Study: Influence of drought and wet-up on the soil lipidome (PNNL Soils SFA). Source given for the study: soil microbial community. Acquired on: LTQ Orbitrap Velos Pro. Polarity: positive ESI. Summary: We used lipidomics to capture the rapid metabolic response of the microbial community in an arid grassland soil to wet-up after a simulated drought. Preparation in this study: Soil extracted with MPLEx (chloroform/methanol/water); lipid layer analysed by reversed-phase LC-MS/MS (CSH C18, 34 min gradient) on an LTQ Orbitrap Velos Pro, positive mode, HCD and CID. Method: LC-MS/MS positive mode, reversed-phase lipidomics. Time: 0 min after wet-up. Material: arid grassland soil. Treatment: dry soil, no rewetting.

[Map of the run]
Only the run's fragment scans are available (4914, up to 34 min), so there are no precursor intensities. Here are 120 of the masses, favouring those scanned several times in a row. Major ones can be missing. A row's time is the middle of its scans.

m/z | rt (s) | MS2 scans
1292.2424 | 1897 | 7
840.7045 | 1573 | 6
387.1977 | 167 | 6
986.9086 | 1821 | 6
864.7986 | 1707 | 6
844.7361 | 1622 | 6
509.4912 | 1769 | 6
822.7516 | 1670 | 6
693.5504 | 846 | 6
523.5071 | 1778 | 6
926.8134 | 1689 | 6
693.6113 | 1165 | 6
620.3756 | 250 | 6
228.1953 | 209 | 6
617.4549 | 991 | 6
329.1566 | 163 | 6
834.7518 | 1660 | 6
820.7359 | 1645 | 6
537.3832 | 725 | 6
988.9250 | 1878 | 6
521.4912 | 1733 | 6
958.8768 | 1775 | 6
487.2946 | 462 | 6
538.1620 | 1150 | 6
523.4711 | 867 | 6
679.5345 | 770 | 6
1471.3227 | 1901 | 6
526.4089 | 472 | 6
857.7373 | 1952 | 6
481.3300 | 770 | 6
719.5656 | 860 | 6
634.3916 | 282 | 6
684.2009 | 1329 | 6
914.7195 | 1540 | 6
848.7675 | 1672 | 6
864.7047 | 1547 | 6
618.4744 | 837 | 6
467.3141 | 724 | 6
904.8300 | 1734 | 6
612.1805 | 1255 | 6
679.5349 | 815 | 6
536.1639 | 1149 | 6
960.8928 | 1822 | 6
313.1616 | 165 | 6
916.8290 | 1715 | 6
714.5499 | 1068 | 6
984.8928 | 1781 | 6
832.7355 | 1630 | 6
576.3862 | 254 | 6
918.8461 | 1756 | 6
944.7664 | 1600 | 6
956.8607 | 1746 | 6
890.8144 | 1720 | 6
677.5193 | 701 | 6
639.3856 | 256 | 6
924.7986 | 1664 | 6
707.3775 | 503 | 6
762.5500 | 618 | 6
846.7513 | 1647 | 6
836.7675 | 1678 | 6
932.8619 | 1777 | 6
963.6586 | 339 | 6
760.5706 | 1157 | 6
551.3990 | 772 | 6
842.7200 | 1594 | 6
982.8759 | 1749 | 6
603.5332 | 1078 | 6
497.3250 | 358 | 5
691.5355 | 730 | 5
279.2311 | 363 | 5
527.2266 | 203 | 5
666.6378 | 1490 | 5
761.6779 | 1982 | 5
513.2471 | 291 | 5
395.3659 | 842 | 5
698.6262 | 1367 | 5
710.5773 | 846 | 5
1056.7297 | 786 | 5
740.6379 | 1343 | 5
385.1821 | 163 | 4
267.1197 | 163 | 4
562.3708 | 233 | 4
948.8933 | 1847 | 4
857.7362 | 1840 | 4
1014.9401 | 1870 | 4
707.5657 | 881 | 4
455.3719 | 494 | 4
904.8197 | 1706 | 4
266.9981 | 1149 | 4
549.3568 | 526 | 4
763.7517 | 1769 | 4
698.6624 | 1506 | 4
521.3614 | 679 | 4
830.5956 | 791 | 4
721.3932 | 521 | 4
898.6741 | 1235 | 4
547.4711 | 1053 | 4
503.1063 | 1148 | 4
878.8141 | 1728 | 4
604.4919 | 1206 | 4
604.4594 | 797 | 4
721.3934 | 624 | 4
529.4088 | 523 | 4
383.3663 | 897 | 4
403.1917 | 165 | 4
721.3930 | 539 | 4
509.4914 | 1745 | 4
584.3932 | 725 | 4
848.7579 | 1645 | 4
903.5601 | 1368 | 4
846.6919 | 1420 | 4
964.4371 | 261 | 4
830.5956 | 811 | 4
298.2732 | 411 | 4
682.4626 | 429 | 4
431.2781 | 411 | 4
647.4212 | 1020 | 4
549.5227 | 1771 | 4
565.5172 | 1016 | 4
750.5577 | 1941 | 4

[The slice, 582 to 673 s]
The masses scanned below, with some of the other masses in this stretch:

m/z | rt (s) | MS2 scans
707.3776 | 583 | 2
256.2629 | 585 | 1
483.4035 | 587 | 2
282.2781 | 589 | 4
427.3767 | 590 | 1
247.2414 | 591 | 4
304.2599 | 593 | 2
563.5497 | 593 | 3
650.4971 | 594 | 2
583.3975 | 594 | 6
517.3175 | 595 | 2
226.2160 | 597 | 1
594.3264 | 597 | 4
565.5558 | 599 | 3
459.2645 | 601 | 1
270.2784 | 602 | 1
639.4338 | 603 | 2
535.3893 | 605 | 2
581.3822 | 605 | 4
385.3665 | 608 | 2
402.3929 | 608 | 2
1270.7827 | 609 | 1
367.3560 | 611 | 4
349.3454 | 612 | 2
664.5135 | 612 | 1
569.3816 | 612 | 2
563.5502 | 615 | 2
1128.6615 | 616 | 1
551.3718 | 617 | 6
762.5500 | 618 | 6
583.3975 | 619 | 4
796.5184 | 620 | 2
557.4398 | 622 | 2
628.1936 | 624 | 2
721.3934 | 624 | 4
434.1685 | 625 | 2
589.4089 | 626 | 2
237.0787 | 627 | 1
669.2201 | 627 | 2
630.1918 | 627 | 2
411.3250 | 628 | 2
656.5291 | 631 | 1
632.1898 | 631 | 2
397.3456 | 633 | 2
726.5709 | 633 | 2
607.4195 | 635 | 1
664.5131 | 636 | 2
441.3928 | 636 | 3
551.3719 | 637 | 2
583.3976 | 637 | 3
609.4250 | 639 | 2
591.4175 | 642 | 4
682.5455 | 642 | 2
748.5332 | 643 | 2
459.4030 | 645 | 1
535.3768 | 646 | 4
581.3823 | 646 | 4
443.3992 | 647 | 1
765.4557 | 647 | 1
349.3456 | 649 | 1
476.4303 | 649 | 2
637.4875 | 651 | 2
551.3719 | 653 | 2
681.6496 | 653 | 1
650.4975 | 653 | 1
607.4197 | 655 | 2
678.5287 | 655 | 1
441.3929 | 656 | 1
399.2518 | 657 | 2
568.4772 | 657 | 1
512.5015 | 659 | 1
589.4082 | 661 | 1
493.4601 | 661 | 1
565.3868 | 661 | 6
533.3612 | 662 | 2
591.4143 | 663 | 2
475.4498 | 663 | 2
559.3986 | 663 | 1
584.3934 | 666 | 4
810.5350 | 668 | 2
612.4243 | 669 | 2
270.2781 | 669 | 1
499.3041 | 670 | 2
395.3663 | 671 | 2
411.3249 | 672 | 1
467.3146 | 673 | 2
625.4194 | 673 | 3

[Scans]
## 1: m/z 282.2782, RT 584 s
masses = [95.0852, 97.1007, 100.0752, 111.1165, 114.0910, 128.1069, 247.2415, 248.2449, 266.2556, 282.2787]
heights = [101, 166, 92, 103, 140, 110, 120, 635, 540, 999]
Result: Composition C18H36NO+; not identified further.

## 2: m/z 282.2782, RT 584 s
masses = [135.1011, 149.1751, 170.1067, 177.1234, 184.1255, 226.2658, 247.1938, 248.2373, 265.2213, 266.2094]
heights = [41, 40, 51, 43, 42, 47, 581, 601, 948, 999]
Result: Best ion formula, uncertain: C18H36NO+. Some main peaks are unassigned, so the spectrum may be mixed.

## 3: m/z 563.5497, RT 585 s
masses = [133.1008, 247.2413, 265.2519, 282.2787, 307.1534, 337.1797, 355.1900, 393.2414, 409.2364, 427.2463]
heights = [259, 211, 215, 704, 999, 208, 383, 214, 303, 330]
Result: Composition C36H71N2O2+; not identified further. A better scan would help confirm this. Some main peaks are unassigned, so the spectrum may be mixed.

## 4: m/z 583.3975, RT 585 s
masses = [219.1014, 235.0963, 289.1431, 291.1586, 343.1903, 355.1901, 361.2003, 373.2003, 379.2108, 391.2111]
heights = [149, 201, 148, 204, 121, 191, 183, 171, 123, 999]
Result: C36H55O6+; most likely C36H54O6 as [M+H]+. No structure assigned.
Assigned peaks:
- 391.2111 = C22H31O6+
- 379.2108 = C21H31O6+
- 373.2003 = C22H29O5+
- 361.2003 = C21H29O5+
- 355.1901 = C22H27O4+
- 343.1903 = C21H27O4+
- 291.1586 = C17H23O4+
- 289.1431 = C17H21O4+
- 235.0963 = C13H15O4+
- 219.1014 = C13H15O3+

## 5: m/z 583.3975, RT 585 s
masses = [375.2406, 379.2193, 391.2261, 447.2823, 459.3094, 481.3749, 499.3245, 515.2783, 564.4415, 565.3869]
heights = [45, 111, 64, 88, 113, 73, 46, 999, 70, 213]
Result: Composition C36H55O6+; not identified further. A better scan would help confirm this. Some main peaks are unassigned, so the spectrum may be mixed.

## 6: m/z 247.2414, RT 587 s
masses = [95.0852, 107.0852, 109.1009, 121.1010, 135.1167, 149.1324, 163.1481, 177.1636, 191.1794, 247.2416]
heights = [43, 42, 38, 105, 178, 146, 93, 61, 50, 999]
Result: Composition C18H31+; not identified further.
Assigned peaks:
- 247.2416 = C18H31+ precursor
- 191.1794 = C14H23+ loss of C4H8
- 177.1636 = C13H21+ loss of C5H10
- 163.1481 = C12H19+ loss of C6H12
- 149.1324 = C11H17+ loss of C7H14
- 135.1167 = C10H15+
- 121.1010 = C9H13+
- 109.1009 = C8H13+
- 107.0852 = C8H11+
- 95.0852 = C7H11+

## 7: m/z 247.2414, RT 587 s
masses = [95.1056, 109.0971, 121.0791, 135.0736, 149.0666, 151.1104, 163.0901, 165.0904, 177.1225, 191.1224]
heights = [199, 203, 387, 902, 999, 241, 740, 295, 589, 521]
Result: Composition C18H31+; not identified further. A better scan would help confirm this. Some main peaks are unassigned, so the spectrum may be mixed.

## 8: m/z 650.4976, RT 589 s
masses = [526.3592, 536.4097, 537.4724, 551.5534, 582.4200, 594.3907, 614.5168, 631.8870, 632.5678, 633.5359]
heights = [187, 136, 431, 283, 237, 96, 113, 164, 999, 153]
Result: Best ion formula, uncertain: C38H68NO7+. A better scan would help confirm this.

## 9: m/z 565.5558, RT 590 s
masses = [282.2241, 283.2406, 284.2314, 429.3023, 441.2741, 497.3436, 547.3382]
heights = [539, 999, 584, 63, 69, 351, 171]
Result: Composition C36H71N2O2+; not identified further. The selected precursor is its M+2 isotope peak.

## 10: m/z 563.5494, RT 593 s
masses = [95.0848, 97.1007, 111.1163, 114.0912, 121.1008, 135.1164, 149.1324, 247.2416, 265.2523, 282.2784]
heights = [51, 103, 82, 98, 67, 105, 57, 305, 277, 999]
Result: Composition C36H71N2O2+; not identified further.
Assigned peaks:
- 282.2784 = C18H36NO+
- 265.2523 = C18H33O+
- 247.2416 = C18H31+
- 149.1324 = C11H17+
- 135.1164 = C10H15+
- 121.1008 = C9H13+
- 114.0912 = C6H12NO+
- 111.1163 = C8H15+
- 97.1007 = C7H13+
- 95.0848 = C7H11+

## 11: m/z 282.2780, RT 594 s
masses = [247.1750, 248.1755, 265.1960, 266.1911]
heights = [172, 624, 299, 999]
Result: Best ion formula, uncertain: C18H36NO+. A better scan would help confirm this. Some main peaks are unassigned, so the spectrum may be mixed.

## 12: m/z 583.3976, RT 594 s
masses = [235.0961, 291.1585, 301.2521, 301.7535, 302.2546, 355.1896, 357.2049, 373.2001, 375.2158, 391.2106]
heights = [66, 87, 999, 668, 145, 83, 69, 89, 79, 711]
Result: C36H55O6+; most likely C36H54O6 as [M+H]+. No structure assigned. A better scan would help confirm this.
Assigned peaks:
- 391.2106 = C22H31O6+
- 375.2158 = C22H31O5+
- 373.2001 = C22H29O5+
- 357.2049 = C22H29O4+
- 355.1896 = C22H27O4+
- 301.2521 = C21H33O+
- 291.1585 = C17H23O4+
- 235.0961 = C13H15O4+

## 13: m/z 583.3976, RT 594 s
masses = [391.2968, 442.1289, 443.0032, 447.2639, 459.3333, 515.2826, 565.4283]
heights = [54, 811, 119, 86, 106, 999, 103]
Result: Best ion formula, uncertain: C36H55O6+. A better scan would help confirm this. Some main peaks are unassigned, so the spectrum may be mixed.

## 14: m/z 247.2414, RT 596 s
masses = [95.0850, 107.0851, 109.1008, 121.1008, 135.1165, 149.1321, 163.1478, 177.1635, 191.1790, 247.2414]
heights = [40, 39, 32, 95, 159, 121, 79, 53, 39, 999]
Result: Composition C18H31+; not identified further.
Assigned peaks:
- 247.2414 = C18H31+ precursor
- 191.1790 = C14H23+ loss of C4H8
- 177.1635 = C13H21+ loss of C5H10
- 163.1478 = C12H19+ loss of C6H12
- 149.1321 = C11H17+ loss of C7H14
- 135.1165 = C10H15+
- 121.1008 = C9H13+
- 109.1008 = C8H13+
- 107.0851 = C8H11+
- 95.0850 = C7H11+

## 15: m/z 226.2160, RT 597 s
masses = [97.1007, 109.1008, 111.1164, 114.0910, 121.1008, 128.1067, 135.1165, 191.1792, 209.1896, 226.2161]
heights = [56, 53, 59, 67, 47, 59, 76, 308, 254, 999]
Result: Composition C14H28NO+; not identified further.
Assigned peaks:
- 226.2161 = C14H28NO+ precursor
- 209.1896 = C14H25O+ loss of NH3
- 191.1792 = C14H23+ loss of H2O + NH3
- 128.1067 = C7H14NO+ loss of C7H14
- 121.1008 = C9H13+
- 114.0910 = C6H12NO+
- 111.1164 = C8H15+
- 109.1008 = C8H13+
- 97.1007 = C7H13+

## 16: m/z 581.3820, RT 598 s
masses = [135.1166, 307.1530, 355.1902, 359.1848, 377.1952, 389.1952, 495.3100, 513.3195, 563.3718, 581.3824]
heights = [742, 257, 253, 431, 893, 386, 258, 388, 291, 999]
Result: Best ion formula, uncertain: C36H53O6+.
Assigned peaks:
- 581.3824 = C36H53O6+ precursor
- 563.3718 = C36H51O5+ loss of H2O
- 513.3195 = C31H45O6+ loss of C5H8
- 495.3100 = C31H43O5+ loss of C5H10O
- 389.1952 = C22H29O6+
- 377.1952 = C21H29O6+
- 359.1848 = C21H27O5+
- 355.1902 = C22H27O4+
- 307.1530 = C17H23O5+
- 135.1166 = C10H15+

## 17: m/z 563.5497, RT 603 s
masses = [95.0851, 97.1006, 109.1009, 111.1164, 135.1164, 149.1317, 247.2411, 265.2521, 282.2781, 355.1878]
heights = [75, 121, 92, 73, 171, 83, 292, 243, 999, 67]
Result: Composition C36H71N2O2+; not identified further.
Assigned peaks:
- 282.2781 = C18H36NO+
- 265.2521 = C18H33O+
- 247.2411 = C18H31+
- 149.1317 = C11H17+
- 135.1164 = C10H15+
- 111.1164 = C8H15+
- 109.1009 = C8H13+
- 97.1006 = C7H13+
- 95.0851 = C7H11+

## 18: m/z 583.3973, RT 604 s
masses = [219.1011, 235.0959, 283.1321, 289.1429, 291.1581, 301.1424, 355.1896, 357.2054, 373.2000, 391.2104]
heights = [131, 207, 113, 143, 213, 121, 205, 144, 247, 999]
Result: C36H55O6+; most likely C36H54O6 as [M+H]+. No structure assigned.
Assigned peaks:
- 391.2104 = C22H31O6+
- 373.2000 = C22H29O5+
- 357.2054 = C22H29O4+
- 355.1896 = C22H27O4+
- 301.1424 = C18H21O4+
- 291.1581 = C17H23O4+
- 289.1429 = C17H21O4+
- 283.1321 = C18H19O3+
- 235.0959 = C13H15O4+
- 219.1011 = C13H15O3+

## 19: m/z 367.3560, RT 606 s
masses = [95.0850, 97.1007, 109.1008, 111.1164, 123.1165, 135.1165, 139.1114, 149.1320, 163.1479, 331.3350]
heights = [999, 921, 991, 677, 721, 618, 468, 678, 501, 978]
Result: C24H47O2+; most likely C24H46O2 as [M+H]+. No structure assigned.
Assigned peaks:
- 331.3350 = C24H43+ loss of 2 H2O
- 163.1479 = C12H19+
- 149.1320 = C11H17+
- 139.1114 = C9H15O+
- 135.1165 = C10H15+
- 123.1165 = C9H15+
- 111.1164 = C8H15+
- 109.1008 = C8H13+
- 97.1007 = C7H13+
- 95.0850 = C7H11+

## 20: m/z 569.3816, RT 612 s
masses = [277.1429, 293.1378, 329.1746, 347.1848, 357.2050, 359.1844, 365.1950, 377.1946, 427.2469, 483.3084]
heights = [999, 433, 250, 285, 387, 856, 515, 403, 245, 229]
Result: C35H53O6+; most likely C35H52O6 as [M+H]+. No structure assigned.
Assigned peaks:
- 483.3084 = C30H43O5+ loss of C5H10O
- 427.2469 = C26H35O5+
- 377.1946 = C21H29O6+
- 365.1950 = C20H29O6+
- 359.1844 = C21H27O5+
- 357.2050 = C22H29O4+
- 347.1848 = C20H27O5+
- 329.1746 = C20H25O4+
- 293.1378 = C16H21O5+
- 277.1429 = C16H21O4+

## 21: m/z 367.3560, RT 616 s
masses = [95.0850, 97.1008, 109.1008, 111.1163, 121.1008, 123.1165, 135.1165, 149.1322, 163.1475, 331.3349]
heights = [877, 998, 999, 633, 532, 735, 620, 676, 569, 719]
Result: C24H47O2+; most likely C24H46O2 as [M+H]+. No structure assigned.
Assigned peaks:
- 331.3349 = C24H43+ loss of 2 H2O
- 163.1475 = C12H19+
- 149.1322 = C11H17+
- 135.1165 = C10H15+
- 123.1165 = C9H15+
- 121.1008 = C9H13+
- 111.1163 = C8H15+
- 109.1008 = C8H13+
- 97.1008 = C7H13+
- 95.0850 = C7H11+

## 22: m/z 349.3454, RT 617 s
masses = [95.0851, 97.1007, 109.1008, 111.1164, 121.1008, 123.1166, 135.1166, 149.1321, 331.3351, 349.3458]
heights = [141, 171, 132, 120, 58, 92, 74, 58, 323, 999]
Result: Appears at about the same time as scan 19, and together they fit one molecule, C24H46O2, as [M+H]+ there and [M+H-H2O]+ here. The ion is then C24H45O+.
Assigned peaks:
- 349.3458 = C24H45O+ precursor
- 331.3351 = C24H43+ loss of H2O
- 149.1321 = C11H17+
- 135.1166 = C10H15+
- 123.1166 = C9H15+
- 121.1008 = C9H13+
- 111.1164 = C8H15+
- 109.1008 = C8H13+
- 97.1007 = C7H13+
- 95.0851 = C7H11+

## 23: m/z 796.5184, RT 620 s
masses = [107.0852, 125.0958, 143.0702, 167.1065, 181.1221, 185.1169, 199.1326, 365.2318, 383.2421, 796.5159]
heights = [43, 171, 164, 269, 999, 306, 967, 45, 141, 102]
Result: Putatively Trinactin (C43H70O12, [M+NH4]+): C1(CC)CC2CCC(O2)C(C)C(=O)OC(CC)CC2CCC(O2)C(C)C(=O)OC(C)CC2CCC(O2)C(C)C(=O)OC(CC)CC2CCC(O2)C(C)C(=O)O1 Isomers are not excluded.
Assigned peaks:
- 796.5159 = C43H74NO12+ precursor
- 383.2421 = C21H35O6+
- 365.2318 = C21H33O5+
- 199.1326 = C11H19O3+
- 185.1169 = C10H17O3+
- 181.1221 = C11H17O2+
- 167.1065 = C10H15O2+
- 143.0702 = C7H11O3+
- 125.0958 = C8H13O+
- 107.0852 = C8H11+

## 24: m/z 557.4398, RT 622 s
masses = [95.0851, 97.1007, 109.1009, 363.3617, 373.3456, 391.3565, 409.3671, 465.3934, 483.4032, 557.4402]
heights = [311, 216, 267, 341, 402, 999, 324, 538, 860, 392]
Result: Best ion formula, uncertain: C32H61O7+.
Assigned peaks:
- 557.4402 = C32H61O7+ precursor
- 483.4032 = C29H55O5+ loss of C3H6O2
- 465.3934 = C29H53O4+ loss of C3H8O3
- 409.3671 = C26H49O3+
- 391.3565 = C26H47O2+
- 363.3617 = C25H47O+
- 109.1009 = C8H13+
- 97.1007 = C7H13+
- 95.0851 = C7H11+

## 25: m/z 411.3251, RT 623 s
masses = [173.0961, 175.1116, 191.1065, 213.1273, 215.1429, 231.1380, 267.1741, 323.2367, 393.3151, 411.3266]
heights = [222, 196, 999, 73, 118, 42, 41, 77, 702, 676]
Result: C28H43O2+; most likely C28H42O2 as [M+H]+. No structure assigned. Likely class: Steroids and steroid derivatives.
Assigned peaks:
- 411.3266 = C28H43O2+ precursor
- 393.3151 = C28H41O+ loss of H2O
- 323.2367 = C23H31O+ loss of C5H12O
- 267.1741 = C19H23O+
- 231.1380 = C15H19O2+
- 215.1429 = C15H19O+
- 213.1273 = C15H17O+
- 191.1065 = C12H15O2+
- 175.1116 = C12H15O+
- 173.0961 = C12H13O+
Ranked candidates:
- CC(C)C(C)C=CC(C)C1CCC2C3=C(CCC21C)C1(C)CCC(O)CC1=CC3=O as [M+H]+ 0.44
- Ergosterol peroxide, CC(C)C(C)C=CC(C)C1CCC2C1(C)CCC1C23C=CC2(CC(O)CCC12C)OO3 as [M+H-H2O]+ 0.04
- not listed 0.52

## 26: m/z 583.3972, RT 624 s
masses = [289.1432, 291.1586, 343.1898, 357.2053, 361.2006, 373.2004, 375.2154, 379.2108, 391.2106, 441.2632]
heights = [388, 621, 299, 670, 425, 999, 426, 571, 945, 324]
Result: C36H55O6+; most likely C36H54O6 as [M+H]+. No structure assigned.
Assigned peaks:
- 441.2632 = C27H37O5+
- 391.2106 = C22H31O6+
- 379.2108 = C21H31O6+
- 375.2154 = C22H31O5+
- 373.2004 = C22H29O5+
- 361.2006 = C21H29O5+
- 357.2053 = C22H29O4+
- 343.1898 = C21H27O4+
- 291.1586 = C17H23O4+
- 289.1432 = C17H21O4+

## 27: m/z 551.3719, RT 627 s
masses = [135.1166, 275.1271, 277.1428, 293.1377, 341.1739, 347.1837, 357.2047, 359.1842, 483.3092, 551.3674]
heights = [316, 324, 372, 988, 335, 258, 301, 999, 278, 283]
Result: Best ion formula, uncertain: C35H51O5+. Likely class: Prenol lipids.
Assigned peaks:
- 551.3674 = C35H51O5+ precursor
- 483.3092 = C30H43O5+ loss of C5H8
- 359.1842 = C21H27O5+
- 357.2047 = C22H29O4+
- 347.1837 = C20H27O5+
- 341.1739 = C21H25O4+
- 293.1377 = C16H21O5+
- 277.1428 = C16H21O4+
- 275.1271 = C16H19O4+
- 135.1166 = C10H15+

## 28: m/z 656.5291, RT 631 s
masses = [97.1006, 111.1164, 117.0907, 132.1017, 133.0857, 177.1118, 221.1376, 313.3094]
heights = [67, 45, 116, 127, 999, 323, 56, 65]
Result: Composition C34H74NO10+; not identified further. Likely class: Organooxygen compounds.
Assigned peaks:
- 313.3094 = C20H41O2+
- 117.0907 = C6H13O2+
- 111.1164 = C8H15+
- 97.1006 = C7H13+

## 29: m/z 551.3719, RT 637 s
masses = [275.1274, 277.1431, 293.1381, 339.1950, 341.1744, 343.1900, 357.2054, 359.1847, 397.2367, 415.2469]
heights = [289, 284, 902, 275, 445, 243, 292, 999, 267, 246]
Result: Best ion formula, uncertain: C35H51O5+.
Assigned peaks:
- 415.2469 = C25H35O5+
- 397.2367 = C25H33O4+
- 359.1847 = C21H27O5+
- 357.2054 = C22H29O4+
- 343.1900 = C21H27O4+
- 341.1744 = C21H25O4+
- 339.1950 = C22H27O3+
- 293.1381 = C16H21O5+
- 277.1431 = C16H21O4+
- 275.1274 = C16H19O4+

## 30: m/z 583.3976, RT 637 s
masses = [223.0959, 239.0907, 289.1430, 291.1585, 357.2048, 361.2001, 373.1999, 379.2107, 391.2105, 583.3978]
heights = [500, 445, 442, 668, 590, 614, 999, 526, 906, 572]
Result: C36H55O6+; most likely C36H54O6 as [M+H]+. No structure assigned.
Assigned peaks:
- 583.3978 = C36H55O6+ precursor
- 391.2105 = C22H31O6+
- 379.2107 = C21H31O6+
- 373.1999 = C22H29O5+
- 361.2001 = C21H29O5+
- 357.2048 = C22H29O4+
- 291.1585 = C17H23O4+
- 289.1430 = C17H21O4+
- 239.0907 = C12H15O5+
- 223.0959 = C12H15O4+

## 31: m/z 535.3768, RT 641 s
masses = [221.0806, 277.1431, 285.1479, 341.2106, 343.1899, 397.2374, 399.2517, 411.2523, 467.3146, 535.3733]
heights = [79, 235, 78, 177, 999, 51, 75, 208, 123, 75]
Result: Best ion formula, uncertain: C35H51O4+.
Assigned peaks:
- 535.3733 = C35H51O4+ precursor
- 467.3146 = C30H43O4+ loss of C5H8
- 411.2523 = C26H35O4+
- 399.2517 = C25H35O4+
- 397.2374 = C25H33O4+
- 343.1899 = C21H27O4+
- 341.2106 = C22H29O3+
- 285.1479 = C18H21O3+
- 277.1431 = C16H21O4+
- 221.0806 = C12H13O4+

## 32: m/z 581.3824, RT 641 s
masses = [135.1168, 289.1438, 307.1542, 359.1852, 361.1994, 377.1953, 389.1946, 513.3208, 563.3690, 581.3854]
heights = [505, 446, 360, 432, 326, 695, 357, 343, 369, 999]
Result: Best ion formula, uncertain: C36H53O6+.
Assigned peaks:
- 581.3854 = C36H53O6+ precursor
- 563.3690 = C36H51O5+ loss of H2O
- 513.3208 = C31H45O6+ loss of C5H8
- 389.1946 = C22H29O6+
- 377.1953 = C21H29O6+
- 361.1994 = C21H29O5+
- 359.1852 = C21H27O5+
- 307.1542 = C17H23O5+
- 289.1438 = C17H21O4+
- 135.1168 = C10H15+

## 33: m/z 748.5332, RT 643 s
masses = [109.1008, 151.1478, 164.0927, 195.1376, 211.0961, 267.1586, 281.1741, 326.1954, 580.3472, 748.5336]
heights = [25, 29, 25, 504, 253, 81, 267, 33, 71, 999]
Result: Best formula C43H73NO9 as [M+H]+; not identified further.
Assigned peaks:
- 748.5336 = C43H74NO9+ precursor
- 580.3472 = C31H50NO9+
- 326.1954 = C17H28NO5+
- 281.1741 = C16H25O4+
- 267.1586 = C15H23O4+
- 211.0961 = C11H15O4+
- 195.1376 = C12H19O2+
- 151.1478 = C11H19+
- 109.1008 = C8H13+

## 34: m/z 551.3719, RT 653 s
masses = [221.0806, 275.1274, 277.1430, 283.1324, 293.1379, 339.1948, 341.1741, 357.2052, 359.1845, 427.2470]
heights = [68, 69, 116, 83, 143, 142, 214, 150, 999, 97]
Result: Best ion formula, uncertain: C35H51O5+.
Assigned peaks:
- 427.2470 = C26H35O5+
- 359.1845 = C21H27O5+
- 357.2052 = C22H29O4+
- 341.1741 = C21H25O4+
- 339.1948 = C22H27O3+
- 293.1379 = C16H21O5+
- 283.1324 = C18H19O3+
- 277.1430 = C16H21O4+
- 275.1274 = C16H19O4+
- 221.0806 = C12H13O4+

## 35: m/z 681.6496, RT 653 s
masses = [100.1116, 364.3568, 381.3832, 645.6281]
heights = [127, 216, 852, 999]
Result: Tentatively CCCCCCC(O)CCCCCCCCCCC(=O)NCCCCCCNC(=O)CCCCCCCCCCC(O)CCCCCC or a related isomer (C42H84N2O4, [M+H]+). Likely class: Fatty Acyls.
Assigned peaks:
- 645.6281 = C42H81N2O2+ loss of 2 H2O
- 381.3832 = C24H49N2O+
- 364.3568 = C24H46NO+
- 100.1116 = C6H14N+

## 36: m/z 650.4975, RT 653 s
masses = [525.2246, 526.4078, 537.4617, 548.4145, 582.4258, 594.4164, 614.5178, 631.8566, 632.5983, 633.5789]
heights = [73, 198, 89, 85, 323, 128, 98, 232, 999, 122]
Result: Best ion formula, uncertain: C38H68NO7+.

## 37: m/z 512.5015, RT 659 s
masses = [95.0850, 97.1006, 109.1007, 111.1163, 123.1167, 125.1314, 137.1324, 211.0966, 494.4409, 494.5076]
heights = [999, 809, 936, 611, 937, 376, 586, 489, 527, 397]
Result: Composition C32H66NO3+; not identified further.
Assigned peaks:
- 137.1324 = C10H17+
- 125.1314 = C9H17+
- 123.1167 = C9H15+
- 111.1163 = C8H15+
- 109.1007 = C8H13+
- 97.1006 = C7H13+
- 95.0850 = C7H11+

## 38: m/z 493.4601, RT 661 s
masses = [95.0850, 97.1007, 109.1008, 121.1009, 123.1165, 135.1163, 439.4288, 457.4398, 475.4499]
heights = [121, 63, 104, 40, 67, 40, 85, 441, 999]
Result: Tentatively the lipid FA 32:2;O (C32H60O3, [M+H]+).
Assigned peaks:
- 475.4499 = C32H59O2+ loss of H2O
- 457.4398 = C32H57O+ loss of 2 H2O
- 439.4288 = C32H55+ loss of 3 H2O
- 135.1163 = C10H15+
- 123.1165 = C9H15+
- 121.1009 = C9H13+
- 109.1008 = C8H13+
- 97.1007 = C7H13+
- 95.0850 = C7H11+

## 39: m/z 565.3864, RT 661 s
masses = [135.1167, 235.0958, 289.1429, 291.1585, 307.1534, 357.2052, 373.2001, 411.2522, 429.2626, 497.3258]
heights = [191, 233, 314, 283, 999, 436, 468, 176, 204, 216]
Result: Best ion formula, uncertain: C36H53O5+.
Assigned peaks:
- 497.3258 = C31H45O5+ loss of C5H8
- 429.2626 = C26H37O5+
- 411.2522 = C26H35O4+
- 373.2001 = C22H29O5+
- 357.2052 = C22H29O4+
- 307.1534 = C17H23O5+
- 291.1585 = C17H23O4+
- 289.1429 = C17H21O4+
- 235.0958 = C13H15O4+
- 135.1167 = C10H15+

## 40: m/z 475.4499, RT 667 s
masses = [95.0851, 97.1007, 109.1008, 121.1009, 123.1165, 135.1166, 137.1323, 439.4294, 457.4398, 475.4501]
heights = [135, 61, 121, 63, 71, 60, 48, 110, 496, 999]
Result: Comes out with scan 38, and together they fit one molecule, C32H60O3, as [M+H]+ there and [M+H-H2O]+ here. So this ion is probably C32H59O2+.
Assigned peaks:
- 475.4501 = C32H59O2+ precursor
- 457.4398 = C32H57O+ loss of H2O
- 439.4294 = C32H55+ loss of 2 H2O
- 137.1323 = C10H17+
- 135.1166 = C10H15+
- 123.1165 = C9H15+
- 121.1009 = C9H13+
- 109.1008 = C8H13+
- 97.1007 = C7H13+
- 95.0851 = C7H11+

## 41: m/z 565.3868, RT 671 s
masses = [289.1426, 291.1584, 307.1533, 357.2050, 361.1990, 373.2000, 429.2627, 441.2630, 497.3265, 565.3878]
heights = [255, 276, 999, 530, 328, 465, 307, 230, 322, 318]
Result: Composition C36H53O5+; not identified further.
Assigned peaks:
- 565.3878 = C36H53O5+ precursor
- 497.3265 = C31H45O5+ loss of C5H8
- 441.2630 = C27H37O5+
- 429.2627 = C26H37O5+
- 373.2000 = C22H29O5+
- 361.1990 = C21H29O5+
- 357.2050 = C22H29O4+
- 307.1533 = C17H23O5+
- 291.1584 = C17H23O4+
- 289.1426 = C17H21O4+

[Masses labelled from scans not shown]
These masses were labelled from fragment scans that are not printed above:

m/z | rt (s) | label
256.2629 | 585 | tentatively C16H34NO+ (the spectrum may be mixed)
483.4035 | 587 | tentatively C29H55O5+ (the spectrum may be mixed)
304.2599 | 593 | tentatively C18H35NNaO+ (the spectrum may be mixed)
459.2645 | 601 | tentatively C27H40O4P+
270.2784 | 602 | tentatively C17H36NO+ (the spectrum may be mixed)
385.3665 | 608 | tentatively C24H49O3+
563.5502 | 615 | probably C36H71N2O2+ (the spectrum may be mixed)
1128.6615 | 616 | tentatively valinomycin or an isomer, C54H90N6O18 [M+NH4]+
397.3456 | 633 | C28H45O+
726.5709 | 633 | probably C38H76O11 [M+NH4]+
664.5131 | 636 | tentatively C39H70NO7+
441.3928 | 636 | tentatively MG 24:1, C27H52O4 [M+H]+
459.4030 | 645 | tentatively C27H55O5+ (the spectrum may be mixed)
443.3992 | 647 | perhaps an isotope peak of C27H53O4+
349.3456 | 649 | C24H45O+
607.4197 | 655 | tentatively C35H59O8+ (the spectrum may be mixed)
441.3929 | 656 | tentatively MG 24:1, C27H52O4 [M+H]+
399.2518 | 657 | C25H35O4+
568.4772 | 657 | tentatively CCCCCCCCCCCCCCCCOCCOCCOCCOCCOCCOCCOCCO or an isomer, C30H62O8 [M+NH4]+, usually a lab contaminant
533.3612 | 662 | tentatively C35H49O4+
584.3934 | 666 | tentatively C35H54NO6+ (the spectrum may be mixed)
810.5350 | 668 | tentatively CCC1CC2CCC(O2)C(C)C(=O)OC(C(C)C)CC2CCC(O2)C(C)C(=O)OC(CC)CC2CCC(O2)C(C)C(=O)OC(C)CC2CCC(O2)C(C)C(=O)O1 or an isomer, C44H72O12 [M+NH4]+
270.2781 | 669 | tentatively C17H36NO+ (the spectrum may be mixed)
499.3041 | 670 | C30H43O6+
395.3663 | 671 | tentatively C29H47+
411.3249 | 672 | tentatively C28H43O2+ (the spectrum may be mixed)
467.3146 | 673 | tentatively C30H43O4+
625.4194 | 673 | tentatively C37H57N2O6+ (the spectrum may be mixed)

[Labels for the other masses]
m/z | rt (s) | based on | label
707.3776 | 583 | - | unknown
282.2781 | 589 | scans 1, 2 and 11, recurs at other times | probably C18H36NO+ (perhaps background, or a peak's tail)
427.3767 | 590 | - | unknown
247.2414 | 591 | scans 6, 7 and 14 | C18H31+
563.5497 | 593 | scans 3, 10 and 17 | probably C36H71N2O2+ (the spectrum may be mixed)
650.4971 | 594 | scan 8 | tentatively C38H68NO7+
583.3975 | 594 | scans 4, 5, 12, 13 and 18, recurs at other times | probably C36H54O6 [M+H]+ (perhaps background, or a peak's tail)
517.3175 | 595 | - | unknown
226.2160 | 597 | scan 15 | C14H28NO+
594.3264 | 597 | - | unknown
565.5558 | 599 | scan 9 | perhaps an isotope peak of C36H71N2O2+
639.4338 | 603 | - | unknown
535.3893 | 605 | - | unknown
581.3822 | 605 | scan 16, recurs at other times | tentatively C36H53O6+ (perhaps background, or a peak's tail)
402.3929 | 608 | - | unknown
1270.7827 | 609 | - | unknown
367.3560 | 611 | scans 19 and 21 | probably C24H46O2 [M+H]+
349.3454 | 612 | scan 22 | C24H45O+
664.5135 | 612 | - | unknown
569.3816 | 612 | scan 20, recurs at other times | probably C35H52O6 [M+H]+ (perhaps background, or a peak's tail)
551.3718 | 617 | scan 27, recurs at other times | tentatively C35H51O5+ (perhaps background, or a peak's tail)
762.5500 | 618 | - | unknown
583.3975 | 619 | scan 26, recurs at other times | probably C36H54O6 [M+H]+ (perhaps background, or a peak's tail)
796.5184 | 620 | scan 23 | putatively Trinactin, C43H70O12 [M+NH4]+
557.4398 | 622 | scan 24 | tentatively C32H61O7+
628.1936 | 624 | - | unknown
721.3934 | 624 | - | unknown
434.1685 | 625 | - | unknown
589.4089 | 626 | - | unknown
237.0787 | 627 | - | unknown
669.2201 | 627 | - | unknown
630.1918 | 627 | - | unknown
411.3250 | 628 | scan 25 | probably C28H42O2 [M+H]+
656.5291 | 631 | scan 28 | C34H74NO10+
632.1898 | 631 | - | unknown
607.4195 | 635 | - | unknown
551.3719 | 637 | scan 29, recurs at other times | tentatively C35H51O5+ (perhaps background, or a peak's tail)
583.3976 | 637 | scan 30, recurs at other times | probably C36H54O6 [M+H]+ (perhaps background, or a peak's tail)
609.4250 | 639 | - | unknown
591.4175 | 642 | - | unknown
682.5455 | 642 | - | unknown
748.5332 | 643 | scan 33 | probably C43H73NO9 [M+H]+
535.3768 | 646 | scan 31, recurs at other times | tentatively C35H51O4+ (perhaps background, or a peak's tail)
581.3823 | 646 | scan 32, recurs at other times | tentatively C36H53O6+ (perhaps background, or a peak's tail)
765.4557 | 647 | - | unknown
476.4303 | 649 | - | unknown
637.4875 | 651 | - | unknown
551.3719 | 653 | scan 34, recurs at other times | tentatively C35H51O5+ (perhaps background, or a peak's tail)
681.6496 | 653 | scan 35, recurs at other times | tentatively CCCCCCC(O)CCCCCCCCCCC(=O)NCCCCCCNC(=O)CCCCCCCCCCC(O)CCCCCC or an isomer, C42H84N2O4 [M+H]+, usually a lab contaminant (perhaps background, or a peak's tail)
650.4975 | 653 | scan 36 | tentatively C38H68NO7+
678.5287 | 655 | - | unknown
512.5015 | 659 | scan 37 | C32H66NO3+
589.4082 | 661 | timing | probably [M+K]+ of the molecule that gives 568.4772 (tentatively CCCCCCCCCCCCCCCCOCCOCCOCCOCCOCCOCCOCCO or an isomer), usually a lab contaminant
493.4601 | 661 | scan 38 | tentatively FA 32:2;O, C32H60O3 [M+H]+
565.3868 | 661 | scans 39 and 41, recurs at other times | tentatively C36H53O5+ (perhaps background, or a peak's tail)
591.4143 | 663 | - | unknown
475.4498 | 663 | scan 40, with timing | probably [M+H-H2O]+ of the molecule that gives 493.4601 (tentatively FA 32:2;O)
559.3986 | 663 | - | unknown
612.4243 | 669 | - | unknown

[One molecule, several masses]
- At 657 s, 2 masses probably come from one molecule, tentatively CCCCCCCCCCCCCCCCOCCOCCOCCOCCOCCOCCOCCO or an isomer (C30H62O8), usually a lab contaminant: 568.4772 [M+NH4]+ and 589.4082 [M+K]+.
- At 661 s, 2 masses probably come from one molecule, tentatively FA 32:2;O (C32H60O3): 493.4601 [M+H]+ and 475.4498 [M+H-H2O]+.